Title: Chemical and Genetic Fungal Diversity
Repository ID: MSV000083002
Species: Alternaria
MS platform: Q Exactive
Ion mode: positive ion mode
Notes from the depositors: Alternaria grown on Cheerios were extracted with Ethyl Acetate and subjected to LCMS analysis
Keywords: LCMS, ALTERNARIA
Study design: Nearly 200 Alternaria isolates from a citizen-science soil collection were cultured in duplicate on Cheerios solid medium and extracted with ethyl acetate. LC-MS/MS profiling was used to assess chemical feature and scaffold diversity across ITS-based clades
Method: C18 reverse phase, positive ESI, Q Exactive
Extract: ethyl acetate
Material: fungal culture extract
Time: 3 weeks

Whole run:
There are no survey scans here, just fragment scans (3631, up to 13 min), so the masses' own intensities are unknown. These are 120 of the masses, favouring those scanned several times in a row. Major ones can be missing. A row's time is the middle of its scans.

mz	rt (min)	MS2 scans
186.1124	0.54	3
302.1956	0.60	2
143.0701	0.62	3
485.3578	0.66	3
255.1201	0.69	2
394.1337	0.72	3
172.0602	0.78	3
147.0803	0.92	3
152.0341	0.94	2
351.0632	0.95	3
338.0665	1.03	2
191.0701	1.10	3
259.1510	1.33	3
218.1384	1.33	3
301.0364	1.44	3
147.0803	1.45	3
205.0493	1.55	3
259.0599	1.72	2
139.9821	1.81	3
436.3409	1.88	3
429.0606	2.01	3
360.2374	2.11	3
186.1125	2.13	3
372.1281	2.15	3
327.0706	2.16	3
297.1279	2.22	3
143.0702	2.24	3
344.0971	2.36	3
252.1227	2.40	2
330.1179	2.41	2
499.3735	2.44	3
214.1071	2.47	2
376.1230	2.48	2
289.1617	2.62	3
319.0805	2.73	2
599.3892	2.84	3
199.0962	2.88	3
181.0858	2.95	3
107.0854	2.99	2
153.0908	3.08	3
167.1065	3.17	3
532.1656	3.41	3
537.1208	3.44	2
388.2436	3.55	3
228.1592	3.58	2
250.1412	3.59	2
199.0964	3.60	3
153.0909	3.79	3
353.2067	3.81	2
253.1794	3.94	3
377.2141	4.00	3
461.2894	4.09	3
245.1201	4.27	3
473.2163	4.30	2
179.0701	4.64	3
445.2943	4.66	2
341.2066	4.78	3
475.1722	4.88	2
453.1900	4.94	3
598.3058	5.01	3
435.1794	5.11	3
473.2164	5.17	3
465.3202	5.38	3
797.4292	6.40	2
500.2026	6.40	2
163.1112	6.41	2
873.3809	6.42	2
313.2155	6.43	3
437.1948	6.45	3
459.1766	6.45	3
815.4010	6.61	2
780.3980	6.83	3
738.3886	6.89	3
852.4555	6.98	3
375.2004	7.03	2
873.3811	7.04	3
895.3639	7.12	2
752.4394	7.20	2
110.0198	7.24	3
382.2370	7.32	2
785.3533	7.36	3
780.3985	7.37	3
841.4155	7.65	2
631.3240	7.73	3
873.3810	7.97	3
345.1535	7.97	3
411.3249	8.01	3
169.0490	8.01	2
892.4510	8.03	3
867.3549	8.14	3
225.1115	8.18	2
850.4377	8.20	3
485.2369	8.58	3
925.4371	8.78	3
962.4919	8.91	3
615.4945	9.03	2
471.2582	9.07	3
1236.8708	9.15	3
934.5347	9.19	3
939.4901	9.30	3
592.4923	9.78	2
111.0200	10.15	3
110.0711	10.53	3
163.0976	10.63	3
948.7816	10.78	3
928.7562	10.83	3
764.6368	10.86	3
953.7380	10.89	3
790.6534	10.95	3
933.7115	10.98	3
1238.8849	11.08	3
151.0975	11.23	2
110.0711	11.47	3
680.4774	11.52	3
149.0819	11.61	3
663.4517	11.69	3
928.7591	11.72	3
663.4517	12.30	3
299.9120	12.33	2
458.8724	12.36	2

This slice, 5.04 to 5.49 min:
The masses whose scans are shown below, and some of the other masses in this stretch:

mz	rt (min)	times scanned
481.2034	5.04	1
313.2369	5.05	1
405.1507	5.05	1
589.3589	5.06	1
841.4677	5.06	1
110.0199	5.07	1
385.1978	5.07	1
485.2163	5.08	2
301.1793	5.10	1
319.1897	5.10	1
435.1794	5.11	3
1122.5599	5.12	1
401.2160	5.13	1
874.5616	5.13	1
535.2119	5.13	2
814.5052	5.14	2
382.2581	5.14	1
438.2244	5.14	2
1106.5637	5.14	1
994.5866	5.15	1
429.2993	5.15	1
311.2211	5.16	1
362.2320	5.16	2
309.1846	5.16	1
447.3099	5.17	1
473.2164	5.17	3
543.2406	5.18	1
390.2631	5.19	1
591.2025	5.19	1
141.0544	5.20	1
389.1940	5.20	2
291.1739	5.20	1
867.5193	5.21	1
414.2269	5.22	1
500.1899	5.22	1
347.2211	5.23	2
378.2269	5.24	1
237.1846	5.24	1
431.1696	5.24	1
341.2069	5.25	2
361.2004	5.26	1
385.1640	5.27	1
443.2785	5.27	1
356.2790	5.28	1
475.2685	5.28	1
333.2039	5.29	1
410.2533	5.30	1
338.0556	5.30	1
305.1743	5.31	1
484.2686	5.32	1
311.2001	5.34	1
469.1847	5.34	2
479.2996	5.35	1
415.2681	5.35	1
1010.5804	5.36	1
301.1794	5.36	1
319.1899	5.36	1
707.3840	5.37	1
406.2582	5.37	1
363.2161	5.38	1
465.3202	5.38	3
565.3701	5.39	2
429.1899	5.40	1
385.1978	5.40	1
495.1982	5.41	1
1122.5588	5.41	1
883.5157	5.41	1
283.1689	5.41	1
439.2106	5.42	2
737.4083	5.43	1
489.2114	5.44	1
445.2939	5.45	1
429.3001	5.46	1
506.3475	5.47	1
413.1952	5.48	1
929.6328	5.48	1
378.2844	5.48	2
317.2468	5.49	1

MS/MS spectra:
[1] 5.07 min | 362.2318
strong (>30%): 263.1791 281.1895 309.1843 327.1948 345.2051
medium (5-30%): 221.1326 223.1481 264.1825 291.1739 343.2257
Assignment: C21H32NO4+; most likely C21H28O4 as [M+NH4]+. No structure assigned.
Peak assignments:
  263.1791 C20H23+
  281.1895 C20H25O+
  291.1739 C21H23O+
  309.1843 C21H25O2+ loss of 2 H2O + NH3
  327.1948 C21H27O3+ loss of H2O + NH3
  345.2051 C21H29O4+ loss of NH3

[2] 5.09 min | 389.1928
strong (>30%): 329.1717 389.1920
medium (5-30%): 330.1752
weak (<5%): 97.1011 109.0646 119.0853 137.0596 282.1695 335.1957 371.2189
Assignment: C20H30NaO6+; most likely C20H30O6 as [M+Na]+. No structure assigned.
Peak assignments:
  97.1011 C7H13+
  137.0596 C8H9O2+
  329.1717 C18H26NaO4+ loss of C2H4O2
  389.1920 C20H30NaO6+ (precursor)

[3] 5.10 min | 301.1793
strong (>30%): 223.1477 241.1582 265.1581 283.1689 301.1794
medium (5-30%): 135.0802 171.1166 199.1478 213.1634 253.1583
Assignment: Composition C19H25O3+; not identified further.
Peak assignments:
  135.0802 C9H11O+ loss of C10H14O2
  171.1166 C13H15+ loss of C6H10O3
  199.1478 C15H19+ loss of C4H6O3
  213.1634 C16H21+ loss of C3H4O3
  223.1477 C17H19+ loss of C2H6O3
  241.1582 C17H21O+ loss of C2H4O2
  253.1583 C18H21O+ loss of CH4O2
  265.1581 C19H21O+ loss of 2 H2O
  283.1689 C19H23O2+ loss of H2O
  301.1794 C19H25O3+ (precursor)

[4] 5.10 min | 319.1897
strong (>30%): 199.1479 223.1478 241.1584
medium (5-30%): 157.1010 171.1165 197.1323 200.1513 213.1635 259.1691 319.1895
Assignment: Composition C19H27O4+; not identified further.
Peak assignments:
  157.1010 C12H13+ loss of C7H14O4
  171.1165 C13H15+ loss of C6H12O4
  197.1323 C15H17+ loss of C4H10O4
  199.1479 C15H19+ loss of C4H8O4
  213.1635 C16H21+ loss of C3H6O4
  223.1478 C17H19+
  241.1584 C17H21O+ loss of C2H6O3
  259.1691 C17H23O2+ loss of C2H4O2
  319.1895 C19H27O4+ (precursor)

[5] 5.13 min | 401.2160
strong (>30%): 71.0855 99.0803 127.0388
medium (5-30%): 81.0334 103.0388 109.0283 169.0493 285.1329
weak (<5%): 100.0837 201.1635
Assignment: Level 3: related to the [M+H-H2O]+ ion of Acyl-sugar G3:18:0(6,7,5), CCC(C)CCC(=O)OC1C(CO)OC(OC(=O)CC(C)C)C(O)C1OC(=O)CCC(C)C, with -C4H8 (-56.0626 Da). Ion formula C20H33O8+. Treat the relationship as a lead only.
Peak assignments:
  99.0803 C6H11O+
  109.0283 C6H5O2+
  127.0388 C6H7O3+
  169.0493 C8H9O4+
  285.1329 C14H21O6+ loss of C6H12O2

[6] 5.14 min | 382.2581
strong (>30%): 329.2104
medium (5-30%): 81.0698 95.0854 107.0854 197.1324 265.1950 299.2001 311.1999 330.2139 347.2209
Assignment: C21H36NO5+; most likely C21H32O5 as [M+NH4]+. No structure assigned.
Peak assignments:
  81.0698 C6H9+
  95.0854 C7H11+
  107.0854 C8H11+
  197.1324 C15H17+
  265.1950 C20H25+
  299.2001 C20H27O2+
  311.1999 C21H27O2+
  329.2104 C21H29O3+ loss of 2 H2O + NH3
  347.2209 C21H31O4+ loss of H2O + NH3

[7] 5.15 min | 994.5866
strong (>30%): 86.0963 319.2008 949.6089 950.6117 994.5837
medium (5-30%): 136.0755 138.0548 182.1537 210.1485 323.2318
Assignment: Best ion formula, uncertain: C56H84NO14+. Another ion of the same compound would help confirm this.

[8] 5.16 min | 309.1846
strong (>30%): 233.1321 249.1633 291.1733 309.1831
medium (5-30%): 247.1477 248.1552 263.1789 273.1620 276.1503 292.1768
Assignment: Appears at about the same time as scan 1, and the two masses fit one molecule, C21H28O4, as [M+NH4]+ there and [M+H-2H2O]+ here. So this ion is probably C21H25O2+.
Peak assignments:
  233.1321 C18H17+ loss of C3H8O2
  247.1477 C19H19+ loss of C2H6O2
  248.1552 C19H20+•
  249.1633 C19H21+ loss of C2H4O2
  263.1789 C20H23+ loss of CH2O2
  276.1503 C20H20O+•
  291.1733 C21H23O+ loss of H2O
  309.1831 C21H25O2+ (precursor)

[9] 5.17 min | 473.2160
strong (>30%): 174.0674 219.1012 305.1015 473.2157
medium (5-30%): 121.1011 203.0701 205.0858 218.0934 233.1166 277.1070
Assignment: Composition C26H33O8+; not identified further.
Peak assignments:
  121.1011 C9H13+
  174.0674 C11H10O2+•
  203.0701 C12H11O3+
  205.0858 C12H13O3+
  218.0934 C13H14O3+•
  219.1012 C13H15O3+
  233.1166 C14H17O3+
  277.1070 C15H17O5+ loss of C11H16O3
  305.1015 C16H17O6+ loss of C10H16O2
  473.2157 C26H33O8+ (precursor)

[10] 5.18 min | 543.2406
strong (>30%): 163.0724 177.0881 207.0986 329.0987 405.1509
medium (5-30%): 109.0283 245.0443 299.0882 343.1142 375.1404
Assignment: Low-mass fragments fit 109.0283 C6H5O2+.

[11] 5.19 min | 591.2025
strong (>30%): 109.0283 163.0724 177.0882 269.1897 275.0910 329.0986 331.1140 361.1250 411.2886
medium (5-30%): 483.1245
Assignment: Low-mass fragments fit 109.0283 C6H5O2+.

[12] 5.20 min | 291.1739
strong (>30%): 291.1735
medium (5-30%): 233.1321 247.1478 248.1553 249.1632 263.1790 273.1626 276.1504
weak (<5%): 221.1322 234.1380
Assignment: Composition C21H23O+; not identified further.
Peak assignments:
  221.1322 C17H17+ loss of C4H6O
  233.1321 C18H17+ loss of C3H6O
  247.1478 C19H19+ loss of C2H4O
  248.1553 C19H20+•
  249.1632 C19H21+ loss of C2H2O
  263.1790 C20H23+ loss of CO
  273.1626 C21H21+ loss of H2O
  276.1504 C20H20O+•
  291.1735 C21H23O+ (precursor)

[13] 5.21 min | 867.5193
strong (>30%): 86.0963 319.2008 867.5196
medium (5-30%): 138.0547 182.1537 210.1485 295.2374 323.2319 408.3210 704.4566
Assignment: Low-mass fragments fit 138.0547 C7H8NO2+, 86.0963 C5H12N+. Possible markers: 86.0963 (leucine or isoleucine immonium).

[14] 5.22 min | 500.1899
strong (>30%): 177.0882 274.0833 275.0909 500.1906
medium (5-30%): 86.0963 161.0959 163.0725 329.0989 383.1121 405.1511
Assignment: C26H30NO9+; most likely C26H29NO9 as [M+H]+. No structure assigned. This scan alone may not settle the call.
Peak assignments:
  86.0963 C5H12N+
  161.0959 C11H13O+
  274.0833 C15H14O5+•
  275.0909 C15H15O5+
  383.1121 C21H19O7+ loss of C5H11NO2
  500.1906 C26H30NO9+ (precursor)

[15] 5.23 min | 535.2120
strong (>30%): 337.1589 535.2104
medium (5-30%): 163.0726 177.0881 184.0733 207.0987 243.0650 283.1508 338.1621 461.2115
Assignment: Neutral losses: C2H2O3 to 461.2115.

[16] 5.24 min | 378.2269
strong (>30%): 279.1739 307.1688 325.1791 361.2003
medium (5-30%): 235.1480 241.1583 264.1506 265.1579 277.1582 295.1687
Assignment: C21H32NO5+; most likely C21H28O5 as [M+NH4]+. No structure assigned.
Ranked candidates for C21H28O5 [M+NH4]+:
  CC12CCC(=O)C=C1C=CC1C2C(O)CC2(C)C1CCC2(O)C(=O)CO 12%
  something else 88%
Peak assignments:
  235.1480 C18H19+
  241.1583 C17H21O+ loss of C4H11NO4
  264.1506 C19H20O+•
  265.1579 C19H21O+
  277.1582 C20H21O+
  279.1739 C20H23O+
  295.1687 C20H23O2+
  307.1688 C21H23O2+
  325.1791 C21H25O3+ loss of 2 H2O + NH3
  361.2003 C21H29O5+ loss of NH3

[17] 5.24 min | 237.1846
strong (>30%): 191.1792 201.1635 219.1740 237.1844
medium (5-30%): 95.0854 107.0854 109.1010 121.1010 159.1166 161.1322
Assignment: Composition C15H25O2+; not identified further.
Peak assignments:
  95.0854 C7H11+ loss of C8H14O2
  107.0854 C8H11+ loss of C7H14O2
  109.1010 C8H13+ loss of C7H12O2
  121.1010 C9H13+ loss of C6H12O2
  159.1166 C12H15+
  161.1322 C12H17+ loss of C3H8O2
  191.1792 C14H23+ loss of CH2O2
  201.1635 C15H21+ loss of 2 H2O
  219.1740 C15H23O+ loss of H2O
  237.1844 C15H25O2+ (precursor)

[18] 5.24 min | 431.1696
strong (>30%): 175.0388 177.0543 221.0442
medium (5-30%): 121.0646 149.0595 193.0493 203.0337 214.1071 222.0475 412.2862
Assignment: C23H27O8+; most likely C23H26O8 as [M+H]+. No structure assigned.
Peak assignments:
  121.0646 C8H9O+
  149.0595 C9H9O2+
  175.0388 C10H7O3+
  177.0543 C10H9O3+
  193.0493 C10H9O4+
  203.0337 C11H7O4+
  221.0442 C11H9O5+

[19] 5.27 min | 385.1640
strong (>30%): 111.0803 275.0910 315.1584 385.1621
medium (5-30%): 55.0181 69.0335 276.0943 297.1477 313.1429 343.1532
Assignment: Composition C22H25O6+; not identified further.
Peak assignments:
  55.0181 C3H3O+
  69.0335 C4H5O+
  111.0803 C7H11O+
  275.0910 C15H15O5+ loss of C7H10O
  297.1477 C19H21O3+ loss of C3H4O3
  313.1429 C19H21O4+ loss of C3H4O2
  315.1584 C19H23O4+ loss of C3H2O2
  343.1532 C20H23O5+ loss of C2H2O
  385.1621 C22H25O6+ (precursor)

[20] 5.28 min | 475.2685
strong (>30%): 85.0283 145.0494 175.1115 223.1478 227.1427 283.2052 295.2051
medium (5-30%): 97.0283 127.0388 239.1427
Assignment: Composition C27H39O7+; not identified further.
Peak assignments:
  85.0283 C4H5O2+
  97.0283 C5H5O2+
  127.0388 C6H7O3+
  145.0494 C6H9O4+
  175.1115 C12H15O+
  223.1478 C17H19+
  227.1427 C16H19O+
  239.1427 C17H19O+
  283.2052 C20H27O+ loss of C7H12O6
  295.2051 C21H27O+ loss of C6H12O6

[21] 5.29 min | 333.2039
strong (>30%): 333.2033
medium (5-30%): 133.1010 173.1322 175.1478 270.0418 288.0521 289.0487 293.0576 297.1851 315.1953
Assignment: Low-mass fragments fit 173.1322 C13H17+, 133.1010 C10H13+.

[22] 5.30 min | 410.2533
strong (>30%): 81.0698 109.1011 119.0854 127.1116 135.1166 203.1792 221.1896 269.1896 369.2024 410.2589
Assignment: C22H36NO6+; most likely C22H32O6 as [M+NH4]+. No structure assigned. Class: Prenol lipids.
Peak assignments:
  81.0698 C6H9+
  109.1011 C8H13+
  119.0854 C9H11+
  127.1116 C8H15O+
  135.1166 C10H15+
  203.1792 C15H23+
  221.1896 C15H25O+ loss of C7H11NO5
  269.1896 C19H25O+

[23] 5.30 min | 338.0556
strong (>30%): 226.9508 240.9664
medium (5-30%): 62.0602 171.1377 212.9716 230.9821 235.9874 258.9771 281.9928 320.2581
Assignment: Likely inorganic or metal-containing ion.

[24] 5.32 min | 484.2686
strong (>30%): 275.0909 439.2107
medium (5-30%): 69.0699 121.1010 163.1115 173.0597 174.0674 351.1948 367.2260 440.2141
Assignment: Best ion formula, uncertain: C28H38NO6+. This scan alone may not settle the call.
Peak assignments:
  69.0699 C5H9+
  121.1010 C9H13+
  163.1115 C11H15O+
  173.0597 C11H9O2+
  174.0674 C11H10O2+•
  275.0909 C15H15O5+
  351.1948 C23H27O3+ loss of C5H11NO3
  367.2260 C24H31O3+ loss of C4H7NO3
  439.2107 C26H31O6+ loss of C2H7N

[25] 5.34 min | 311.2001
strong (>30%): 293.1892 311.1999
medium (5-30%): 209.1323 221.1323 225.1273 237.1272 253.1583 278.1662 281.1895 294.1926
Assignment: Composition C21H27O2+; not identified further.
Peak assignments:
  209.1323 C16H17+ loss of C5H10O2
  221.1323 C17H17+ loss of C4H10O2
  225.1273 C16H17O+ loss of C5H10O
  237.1272 C17H17O+ loss of C4H10O
  253.1583 C18H21O+ loss of C3H6O
  281.1895 C20H25O+ loss of CH2O
  293.1892 C21H25O+ loss of H2O
  311.1999 C21H27O2+ (precursor)

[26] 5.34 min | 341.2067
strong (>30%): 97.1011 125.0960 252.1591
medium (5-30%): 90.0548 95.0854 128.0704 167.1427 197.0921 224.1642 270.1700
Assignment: Best ion formula, uncertain: C17H29N2O5+.
Peak assignments:
  90.0548 C3H8NO2+
  95.0854 C7H11+
  97.1011 C7H13+
  125.0960 C8H13O+
  128.0704 C6H10NO2+
  167.1427 C11H19O+ loss of C6H10N2O4
  197.0921 C9H13N2O3+ loss of C8H16O2
  224.1642 C13H22NO2+ loss of C4H7NO3
  252.1591 C14H22NO3+ loss of C3H7NO2
  270.1700 C14H24NO4+ loss of C3H5NO

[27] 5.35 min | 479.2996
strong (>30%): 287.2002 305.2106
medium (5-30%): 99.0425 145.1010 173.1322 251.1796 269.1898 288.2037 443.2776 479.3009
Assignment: Composition C27H43O7+; not identified further.
Peak assignments:
  145.1010 C11H13+
  173.1322 C13H17+
  251.1796 C19H23+
  269.1898 C19H25O+
  287.2002 C19H27O2+ loss of C8H16O5
  305.2106 C19H29O3+ loss of C8H14O4
  443.2776 C27H39O5+ loss of 2 H2O
  479.3009 C27H43O7+ (precursor)

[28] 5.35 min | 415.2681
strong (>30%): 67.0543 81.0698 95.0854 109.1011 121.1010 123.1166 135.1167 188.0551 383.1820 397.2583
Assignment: C22H39O7+; most likely C22H38O7 as [M+H]+. No structure assigned.
Peak assignments:
  67.0543 C5H7+
  81.0698 C6H9+
  95.0854 C7H11+
  109.1011 C8H13+
  121.1010 C9H13+
  123.1166 C9H15+
  135.1167 C10H15+
  397.2583 C22H37O6+ loss of H2O

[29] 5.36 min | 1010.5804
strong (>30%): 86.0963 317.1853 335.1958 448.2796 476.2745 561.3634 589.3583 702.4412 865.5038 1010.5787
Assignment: Low-mass fragments fit 86.0963 C5H12N+. Possible markers: 86.0963 (leucine or isoleucine immonium).

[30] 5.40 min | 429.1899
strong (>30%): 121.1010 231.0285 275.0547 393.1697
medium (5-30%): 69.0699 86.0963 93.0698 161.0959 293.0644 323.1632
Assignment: Neutral losses: 2 H2O to 393.1697. Low-mass fragments fit 121.1010 C9H13+, 93.0698 C7H9+, 86.0963 C5H12N+, 69.0699 C5H9+. Possible markers: 86.0963 (leucine or isoleucine immonium).

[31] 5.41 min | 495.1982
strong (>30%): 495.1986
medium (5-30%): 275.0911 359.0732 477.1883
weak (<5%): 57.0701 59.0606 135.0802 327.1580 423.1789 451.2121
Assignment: C26H32NaO8+; most likely C26H32O8 as [M+Na]+. No structure assigned.
Peak assignments:
  57.0701 C4H9+
  135.0802 C9H11O+
  275.0911 C15H15O5+
  327.1580 C20H23O4+ loss of C6H9NaO4
  359.0732 C16H16NaO8+ loss of C10H16
  423.1789 C25H27O6+
  477.1883 C26H30NaO7+ loss of H2O
  495.1986 C26H32NaO8+ (precursor)

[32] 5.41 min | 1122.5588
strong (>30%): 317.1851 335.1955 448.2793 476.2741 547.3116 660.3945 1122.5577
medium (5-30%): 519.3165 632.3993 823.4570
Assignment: Not annotated.

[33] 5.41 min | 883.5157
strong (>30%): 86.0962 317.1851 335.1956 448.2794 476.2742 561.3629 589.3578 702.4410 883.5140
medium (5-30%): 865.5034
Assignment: Neutral losses: H2O to 865.5034. Low-mass fragments fit 86.0962 C5H12N+. Possible markers: 86.0962 (leucine or isoleucine immonium).

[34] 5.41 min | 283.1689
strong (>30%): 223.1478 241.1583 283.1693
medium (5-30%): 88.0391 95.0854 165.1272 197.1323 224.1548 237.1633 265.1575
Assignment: Composition C19H23O2+; not identified further.
Peak assignments:
  95.0854 C7H11+ loss of C12H12O2
  165.1272 C11H17O+ loss of C8H6O
  197.1323 C15H17+ loss of C4H6O2
  223.1478 C17H19+ loss of C2H4O2
  224.1548 C17H20+•
  237.1633 C18H21+ loss of CH2O2
  241.1583 C17H21O+ loss of C2H2O
  265.1575 C19H21O+ loss of H2O
  283.1693 C19H23O2+ (precursor)

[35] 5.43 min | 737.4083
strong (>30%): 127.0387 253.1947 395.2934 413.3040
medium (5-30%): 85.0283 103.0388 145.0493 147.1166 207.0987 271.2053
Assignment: Composition C39H61O13+; not identified further. Class: Steroids and steroid derivatives.
Peak assignments:
  85.0283 C4H5O2+
  103.0388 C4H7O3+
  127.0387 C6H7O3+
  145.0493 C6H9O4+
  147.1166 C11H15+
  253.1947 C19H25+
  271.2053 C19H27O+
  395.2934 C27H39O2+
  413.3040 C27H41O3+

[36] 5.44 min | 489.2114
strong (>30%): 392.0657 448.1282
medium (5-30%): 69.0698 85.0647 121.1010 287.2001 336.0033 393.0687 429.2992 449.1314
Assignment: Low-mass fragments fit 121.1010 C9H13+, 85.0647 C5H9O+, 69.0698 C5H9+.

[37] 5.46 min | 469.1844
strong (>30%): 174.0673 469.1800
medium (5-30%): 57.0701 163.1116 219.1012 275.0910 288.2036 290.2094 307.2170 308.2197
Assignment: Low-mass fragments fit 163.1116 C11H15O+, 57.0701 C4H9+.

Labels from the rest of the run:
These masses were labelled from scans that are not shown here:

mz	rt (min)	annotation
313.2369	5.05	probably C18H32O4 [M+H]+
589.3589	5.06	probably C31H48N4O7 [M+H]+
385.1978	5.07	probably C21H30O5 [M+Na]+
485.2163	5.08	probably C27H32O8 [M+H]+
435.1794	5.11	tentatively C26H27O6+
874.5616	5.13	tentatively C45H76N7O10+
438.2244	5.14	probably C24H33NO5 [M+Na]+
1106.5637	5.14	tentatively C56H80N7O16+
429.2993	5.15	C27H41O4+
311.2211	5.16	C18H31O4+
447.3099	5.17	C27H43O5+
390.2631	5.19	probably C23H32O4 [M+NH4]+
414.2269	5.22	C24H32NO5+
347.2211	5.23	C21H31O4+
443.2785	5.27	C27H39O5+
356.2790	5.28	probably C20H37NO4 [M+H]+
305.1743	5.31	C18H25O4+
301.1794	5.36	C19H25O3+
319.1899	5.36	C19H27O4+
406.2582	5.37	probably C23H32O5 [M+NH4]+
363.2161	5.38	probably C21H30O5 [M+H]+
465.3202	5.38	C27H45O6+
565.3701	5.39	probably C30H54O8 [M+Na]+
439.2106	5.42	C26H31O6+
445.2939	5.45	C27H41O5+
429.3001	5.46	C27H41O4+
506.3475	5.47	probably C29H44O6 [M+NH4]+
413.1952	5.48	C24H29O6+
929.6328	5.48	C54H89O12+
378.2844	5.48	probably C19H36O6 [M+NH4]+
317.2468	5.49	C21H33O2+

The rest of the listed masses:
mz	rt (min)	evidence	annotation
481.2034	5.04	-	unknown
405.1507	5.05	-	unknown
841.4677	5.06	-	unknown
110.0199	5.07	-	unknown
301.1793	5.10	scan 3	C19H25O3+
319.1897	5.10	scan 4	C19H27O4+
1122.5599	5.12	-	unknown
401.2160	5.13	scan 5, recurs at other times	C20H33O8+ (perhaps background, or a peak's tail)
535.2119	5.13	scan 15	unknown
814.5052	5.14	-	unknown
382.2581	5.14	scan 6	probably C21H32O5 [M+NH4]+
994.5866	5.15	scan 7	tentatively C56H84NO14+
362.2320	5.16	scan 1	probably C21H28O4 [M+NH4]+
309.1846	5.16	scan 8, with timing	probably [M+H-2H2O]+ of the molecule that gives 362.2320 (C21H28O4)
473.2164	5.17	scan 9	C26H33O8+
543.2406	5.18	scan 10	unknown
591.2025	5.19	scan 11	unknown
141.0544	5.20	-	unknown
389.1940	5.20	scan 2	probably C20H30O6 [M+Na]+
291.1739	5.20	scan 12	C21H23O+
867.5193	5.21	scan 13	unknown
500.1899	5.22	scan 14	probably C26H29NO9 [M+H]+
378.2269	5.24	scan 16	probably C21H28O5 [M+NH4]+
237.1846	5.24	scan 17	C15H25O2+
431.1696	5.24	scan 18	probably C23H26O8 [M+H]+
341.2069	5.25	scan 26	tentatively C17H29N2O5+
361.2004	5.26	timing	probably [M+H]+ of the molecule that gives 378.2269 (C21H28O5)
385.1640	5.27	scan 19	C22H25O6+
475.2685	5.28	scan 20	C27H39O7+
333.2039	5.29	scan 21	unknown
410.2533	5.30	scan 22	probably C22H32O6 [M+NH4]+
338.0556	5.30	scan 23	probably an inorganic or metal-containing ion
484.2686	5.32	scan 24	tentatively C28H38NO6+
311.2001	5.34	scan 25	C21H27O2+
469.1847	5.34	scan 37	unknown
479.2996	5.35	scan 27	C27H43O7+
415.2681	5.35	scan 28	probably C22H38O7 [M+H]+
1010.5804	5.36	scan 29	unknown
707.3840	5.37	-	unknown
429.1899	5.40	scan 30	unknown
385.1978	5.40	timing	probably [M+Na]+ of the molecule that gives 363.2161 (C21H30O5)
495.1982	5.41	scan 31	probably C26H32O8 [M+Na]+
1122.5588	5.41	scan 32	unknown
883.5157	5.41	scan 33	unknown
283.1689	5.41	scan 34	C19H23O2+
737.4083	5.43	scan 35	C39H61O13+
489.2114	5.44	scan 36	unknown

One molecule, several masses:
- At 5.16 min, 2 masses probably come from one molecule, C21H28O4: 362.2320 [M+NH4]+ and 309.1846 [M+H-2H2O]+.
- At 5.24 min, 2 masses probably come from one molecule, C21H28O5: 378.2269 [M+NH4]+ and 361.2004 [M+H]+.
- At 5.38 min, 2 masses probably come from one molecule, C21H30O5: 363.2161 [M+H]+ and 385.1978 [M+Na]+.